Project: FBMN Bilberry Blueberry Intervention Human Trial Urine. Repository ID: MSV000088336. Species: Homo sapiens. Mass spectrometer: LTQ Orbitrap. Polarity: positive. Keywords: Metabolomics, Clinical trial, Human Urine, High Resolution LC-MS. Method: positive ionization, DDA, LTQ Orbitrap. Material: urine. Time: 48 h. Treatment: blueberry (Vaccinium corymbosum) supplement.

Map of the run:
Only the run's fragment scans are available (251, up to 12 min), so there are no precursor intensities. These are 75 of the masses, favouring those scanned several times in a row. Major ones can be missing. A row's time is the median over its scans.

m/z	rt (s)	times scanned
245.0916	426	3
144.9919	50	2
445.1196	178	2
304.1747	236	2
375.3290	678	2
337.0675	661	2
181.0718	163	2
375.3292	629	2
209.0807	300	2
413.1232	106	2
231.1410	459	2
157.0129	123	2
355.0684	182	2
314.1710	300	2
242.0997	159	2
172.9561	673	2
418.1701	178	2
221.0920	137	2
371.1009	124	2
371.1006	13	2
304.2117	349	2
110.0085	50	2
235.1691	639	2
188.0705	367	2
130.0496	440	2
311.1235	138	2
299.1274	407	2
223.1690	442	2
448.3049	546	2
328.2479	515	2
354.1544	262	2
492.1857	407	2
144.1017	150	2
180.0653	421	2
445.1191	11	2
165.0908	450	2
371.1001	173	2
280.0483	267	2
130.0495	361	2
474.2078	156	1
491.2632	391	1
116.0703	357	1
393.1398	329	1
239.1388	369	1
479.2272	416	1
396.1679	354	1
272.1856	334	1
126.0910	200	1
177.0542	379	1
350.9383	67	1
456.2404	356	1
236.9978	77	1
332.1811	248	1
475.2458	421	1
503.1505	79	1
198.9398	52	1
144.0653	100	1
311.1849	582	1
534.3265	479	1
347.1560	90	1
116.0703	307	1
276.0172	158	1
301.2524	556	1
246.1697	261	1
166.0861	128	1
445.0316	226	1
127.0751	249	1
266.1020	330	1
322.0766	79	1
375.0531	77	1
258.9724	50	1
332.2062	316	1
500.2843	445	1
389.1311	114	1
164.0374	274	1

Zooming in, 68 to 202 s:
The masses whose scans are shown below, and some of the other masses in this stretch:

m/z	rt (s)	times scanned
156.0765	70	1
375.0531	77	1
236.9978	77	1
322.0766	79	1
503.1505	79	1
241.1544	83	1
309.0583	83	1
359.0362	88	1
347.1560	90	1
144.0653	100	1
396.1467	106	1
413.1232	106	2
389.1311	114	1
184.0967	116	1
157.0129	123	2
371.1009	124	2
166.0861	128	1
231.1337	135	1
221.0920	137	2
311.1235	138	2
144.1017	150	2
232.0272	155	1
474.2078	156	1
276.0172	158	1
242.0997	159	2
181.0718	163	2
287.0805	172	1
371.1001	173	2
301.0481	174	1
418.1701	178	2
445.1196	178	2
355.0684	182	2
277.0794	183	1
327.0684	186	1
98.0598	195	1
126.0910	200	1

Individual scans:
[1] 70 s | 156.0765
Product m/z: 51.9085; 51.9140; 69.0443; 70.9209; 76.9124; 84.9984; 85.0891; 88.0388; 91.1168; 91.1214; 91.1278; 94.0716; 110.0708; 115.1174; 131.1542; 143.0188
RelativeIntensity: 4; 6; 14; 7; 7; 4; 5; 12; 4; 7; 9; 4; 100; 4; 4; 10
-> Likely formula C6H9N3O2 ([M+H]+, ion C6H10N3O2+). (p = 0.98).
Peaks:
69.0443 C3H5N2+ (C3H5NO2 lost)
88.0388 C3H6NO2+ (C3H4N2 lost)
110.0708 C5H8N3+ (CH2O2 lost)
Ranked candidates for C6H9N3O2 [M+H]+:
3-(1-Pyrazolyl)-alanine, NC(Cn1cccn1)C(=O)O 29%
histidine, NC(Cc1c[nH]cn1)C(=O)O 3%
other 68%

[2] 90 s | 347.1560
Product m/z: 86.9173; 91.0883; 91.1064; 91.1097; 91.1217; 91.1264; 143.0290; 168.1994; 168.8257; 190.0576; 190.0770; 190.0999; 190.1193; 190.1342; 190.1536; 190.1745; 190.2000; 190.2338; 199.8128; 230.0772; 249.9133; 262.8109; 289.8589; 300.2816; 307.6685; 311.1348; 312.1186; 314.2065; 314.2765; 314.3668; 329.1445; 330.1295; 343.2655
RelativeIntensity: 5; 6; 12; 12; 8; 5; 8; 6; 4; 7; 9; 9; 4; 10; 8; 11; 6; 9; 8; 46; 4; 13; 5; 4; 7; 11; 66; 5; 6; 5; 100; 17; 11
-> Neutral losses: NH3 to 330.1295, H2O to 329.1445, H2O + NH3 to 312.1186, 2 H2O to 311.1348.

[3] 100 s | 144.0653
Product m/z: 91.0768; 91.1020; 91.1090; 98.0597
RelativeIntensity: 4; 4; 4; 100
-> Likely formula C6H9NO3 ([M+H]+, ion C6H10NO3+). (p = 0.96).
Peaks:
98.0597 C5H8NO+ (CH2O2 lost)

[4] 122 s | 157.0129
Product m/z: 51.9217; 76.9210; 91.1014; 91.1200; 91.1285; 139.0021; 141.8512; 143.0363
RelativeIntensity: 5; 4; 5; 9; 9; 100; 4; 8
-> Likely formula C6H4O5 ([M+H]+, ion C6H5O5+). (p = 0.98).
Ranked candidates for C6H4O5 [M+H]+:
2,5-Furandicarboxylic acid, O=C(O)c1ccc(C(=O)O)o1 20%
4-hydroxy-6-oxopyran-3-carboxylic acid, O=C(O)c1coc(=O)cc1O 8%
furan-3,4-dicarboxylic acid, O=C(O)c1cocc1C(=O)O 7%
furan-2,3-dicarboxylic acid, O=C(O)c1ccoc1C(=O)O 4%
other 61%

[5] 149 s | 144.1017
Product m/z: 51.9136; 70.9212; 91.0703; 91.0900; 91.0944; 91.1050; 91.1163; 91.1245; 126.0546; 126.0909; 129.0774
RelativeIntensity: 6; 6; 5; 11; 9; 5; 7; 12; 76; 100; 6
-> Ion formula C7H14NO2+; adduct and structure open. (p = 1.00).
Peaks:
126.0909 C7H12NO+ (H2O lost)

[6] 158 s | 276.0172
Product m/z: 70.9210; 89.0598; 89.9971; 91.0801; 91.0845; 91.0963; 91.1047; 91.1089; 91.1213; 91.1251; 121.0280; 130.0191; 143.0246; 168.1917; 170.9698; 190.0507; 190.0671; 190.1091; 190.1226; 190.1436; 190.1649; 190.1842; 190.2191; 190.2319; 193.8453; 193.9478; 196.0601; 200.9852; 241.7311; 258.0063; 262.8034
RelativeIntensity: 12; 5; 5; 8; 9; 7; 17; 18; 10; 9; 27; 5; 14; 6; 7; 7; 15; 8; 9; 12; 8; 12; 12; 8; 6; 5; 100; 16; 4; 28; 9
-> Likely formula C9H9NO7S ([M+H]+, ion C9H10NO7S+). (p = 0.75).
Peaks:
121.0280 C7H5O2+ (C2H5NO5S lost)
196.0601 C9H10NO4+ (SO3 lost)
200.9852 C7H5O5S+ (C2H5NO2 lost)
258.0063 C9H8NO6S+ (H2O lost)
Ranked candidates for C9H9NO7S [M+H]+:
4-Hydroxyhippuric acid sulfate, O=C(O)CNC(=O)c1cccc(OS(=O)(=O)O)c1 17%
other 83%

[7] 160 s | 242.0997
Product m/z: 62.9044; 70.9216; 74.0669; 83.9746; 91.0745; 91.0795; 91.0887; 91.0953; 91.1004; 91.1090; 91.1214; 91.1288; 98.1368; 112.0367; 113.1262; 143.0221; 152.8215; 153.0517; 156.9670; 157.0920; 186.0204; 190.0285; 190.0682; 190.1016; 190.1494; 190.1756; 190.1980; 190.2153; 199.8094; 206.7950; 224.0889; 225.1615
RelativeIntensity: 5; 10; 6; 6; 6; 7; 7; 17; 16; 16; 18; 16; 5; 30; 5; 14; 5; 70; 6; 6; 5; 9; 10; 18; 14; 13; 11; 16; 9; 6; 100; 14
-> [M+Na]+ of C9H17NO5; best candidate, uncertain: pantothenic acid, CC(C)(CO)C(O)C(=O)NCCC(=O)O. (p = 0.57).
Peaks:
91.0745 C4H11O2+ (C5H6NNaO3 lost)
112.0367 C3H7NNaO2+ (C6H10O3 lost)
153.0517 C6H10NaO3+ (C3H7NO2 lost)
190.0682 C5H13NNaO5+ (C4H4 lost)
224.0889 C9H15NNaO4+ (H2O lost)
Ranked candidates for C9H17NO5 [M+Na]+:
pantothenic acid, CC(C)(CO)C(O)C(=O)NCCC(=O)O 57%
other 43%

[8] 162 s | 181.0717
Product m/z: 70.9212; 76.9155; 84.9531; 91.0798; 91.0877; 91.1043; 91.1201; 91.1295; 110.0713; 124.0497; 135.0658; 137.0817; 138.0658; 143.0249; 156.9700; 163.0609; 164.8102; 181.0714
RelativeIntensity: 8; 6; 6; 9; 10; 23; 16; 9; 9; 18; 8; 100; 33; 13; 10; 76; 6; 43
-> [M+H]+ of C7H8N4O2; best candidate, uncertain: Theobromine, Cn1cnc2c1c(=O)[nH]c(=O)n2C. A better scan would help confirm this. (p = 0.58).
Peaks:
110.0713 C5H8N3+ (C2HNO2 lost)
124.0497 C5H6N3O+ (C2H3NO lost)
135.0658 C6H7N4+ (CH2O2 lost)
137.0817 C6H9N4+ (CO2 lost)
138.0658 C6H8N3O+ (HNCO lost)
163.0609 C7H7N4O+ (H2O lost)
181.0714 C7H9N4O2+ (precursor)
Ranked candidates for C7H8N4O2 [M+H]+:
Theobromine, Cn1cnc2c1c(=O)[nH]c(=O)n2C 58%
other 42%

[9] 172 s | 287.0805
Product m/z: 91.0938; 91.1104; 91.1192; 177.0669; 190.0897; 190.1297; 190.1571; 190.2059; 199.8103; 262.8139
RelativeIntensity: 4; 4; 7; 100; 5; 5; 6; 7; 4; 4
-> Best ion formula, uncertain: C9H21O6P2+. A better scan would help confirm this. (p = 0.72).
Peaks:
177.0669 C7H14O3P+ (C2H7O3P lost)
Ranked candidates for C9H20O6P2 [M+H]+:
CCC1(COP(C)(=O)OC)COP(C)(=O)OC1 24%
other 76%

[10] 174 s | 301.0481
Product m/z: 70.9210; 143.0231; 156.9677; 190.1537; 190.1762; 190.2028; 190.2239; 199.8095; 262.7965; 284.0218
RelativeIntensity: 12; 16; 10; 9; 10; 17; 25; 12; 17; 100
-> Neutral losses: NH3 to 284.0218. Ranked ion formulas (unconfirmed): C11H13N2O6S+, score 0.77. The first would be C11H12N2O6S as [M+H]+.

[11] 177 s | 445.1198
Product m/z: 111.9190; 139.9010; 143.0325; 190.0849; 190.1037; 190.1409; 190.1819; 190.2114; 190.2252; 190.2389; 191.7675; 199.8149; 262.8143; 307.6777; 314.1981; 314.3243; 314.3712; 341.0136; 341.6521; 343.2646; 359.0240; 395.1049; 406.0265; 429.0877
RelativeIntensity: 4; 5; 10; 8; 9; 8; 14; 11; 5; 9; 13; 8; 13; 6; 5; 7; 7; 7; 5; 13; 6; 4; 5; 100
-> Likely siloxane background ion. A better scan would help confirm this. (p = 0.93)

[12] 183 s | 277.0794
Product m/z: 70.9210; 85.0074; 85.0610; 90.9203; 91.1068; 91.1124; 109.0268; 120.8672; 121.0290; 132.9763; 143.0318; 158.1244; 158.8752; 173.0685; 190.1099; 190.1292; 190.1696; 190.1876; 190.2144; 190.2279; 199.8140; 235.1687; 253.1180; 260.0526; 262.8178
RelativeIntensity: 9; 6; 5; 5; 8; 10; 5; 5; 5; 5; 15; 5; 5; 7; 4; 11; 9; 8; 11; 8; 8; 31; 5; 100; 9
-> Likely formula C11H14N2O5 ([M+Na]+, ion C11H14N2NaO5+). (p = 0.90). Class: Carboxylic acids and derivatives. Another ion of the same compound would help confirm this.
Peaks:
121.0290 C7H5O2+ (C4H9N2NaO3 lost)
143.0318 C4H8NaO4+ (C7H6N2O lost)
173.0685 C8H10N2NaO+ (C3H4O4 lost)
260.0526 C11H11NNaO5+ (NH3 lost)

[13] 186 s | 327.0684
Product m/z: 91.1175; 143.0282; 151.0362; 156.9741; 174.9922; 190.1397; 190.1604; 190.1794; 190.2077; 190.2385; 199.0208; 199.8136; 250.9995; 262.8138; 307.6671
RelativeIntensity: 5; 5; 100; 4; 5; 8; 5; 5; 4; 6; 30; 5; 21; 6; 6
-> Best ion formula, uncertain: C12H16NaO9+. A better scan would help confirm this. (p = 0.79).
Peaks:
151.0362 C6H8NaO3+ (C6H8O6 lost)
156.9741 C3H2NaO6+ (C9H14O3 lost)
199.0208 C6H8NaO6+ (C6H8O3 lost)

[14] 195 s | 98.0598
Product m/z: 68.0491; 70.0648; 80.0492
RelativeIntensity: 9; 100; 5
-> Ion formula C5H8NO+; adduct and structure open. (p = 1.00).
Peaks:
68.0491 C4H6N+ (CH2O lost)
70.0648 C4H8N+ (CO lost)
80.0492 C5H6N+ (H2O lost)

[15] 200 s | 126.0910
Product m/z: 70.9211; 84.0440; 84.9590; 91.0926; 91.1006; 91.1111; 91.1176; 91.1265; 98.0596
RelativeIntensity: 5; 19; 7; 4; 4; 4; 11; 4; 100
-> Ion formula C7H12NO+; adduct and structure open. A better scan would help confirm this. (p = 0.97).
Peaks:
84.0440 C4H6NO+ (C3H6 lost)
98.0596 C5H8NO+ (C2H4 lost)

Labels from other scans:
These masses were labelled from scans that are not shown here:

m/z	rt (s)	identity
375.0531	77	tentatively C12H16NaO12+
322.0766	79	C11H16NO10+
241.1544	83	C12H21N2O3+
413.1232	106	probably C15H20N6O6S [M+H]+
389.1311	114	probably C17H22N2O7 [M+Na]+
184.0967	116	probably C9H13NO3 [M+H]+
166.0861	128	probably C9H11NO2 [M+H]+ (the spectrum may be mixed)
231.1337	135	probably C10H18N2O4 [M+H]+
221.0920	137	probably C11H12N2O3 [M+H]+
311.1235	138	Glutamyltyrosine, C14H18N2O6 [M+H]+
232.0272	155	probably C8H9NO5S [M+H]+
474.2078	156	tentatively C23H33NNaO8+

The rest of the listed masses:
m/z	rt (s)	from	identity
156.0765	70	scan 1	probably C6H9N3O2 [M+H]+
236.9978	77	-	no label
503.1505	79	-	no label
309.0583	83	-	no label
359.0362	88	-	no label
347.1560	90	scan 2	no label
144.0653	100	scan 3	probably C6H9NO3 [M+H]+
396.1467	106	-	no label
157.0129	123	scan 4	probably C6H4O5 [M+H]+
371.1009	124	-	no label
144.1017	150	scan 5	C7H14NO2+
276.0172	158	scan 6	probably C9H9NO7S [M+H]+
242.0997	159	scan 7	tentatively pantothenic acid, C9H17NO5 [M+Na]+
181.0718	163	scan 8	tentatively Theobromine, C7H8N4O2 [M+H]+
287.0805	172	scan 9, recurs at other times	tentatively C9H21O6P2+ (perhaps background, or a peak's tail)
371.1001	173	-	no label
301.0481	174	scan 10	no label
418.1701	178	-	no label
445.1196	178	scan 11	probably a siloxane background ion
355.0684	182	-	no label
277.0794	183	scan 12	probably C11H14N2O5 [M+Na]+
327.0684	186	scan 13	tentatively C12H16NaO9+
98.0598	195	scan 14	C5H8NO+
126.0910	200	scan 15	probably C7H12NO+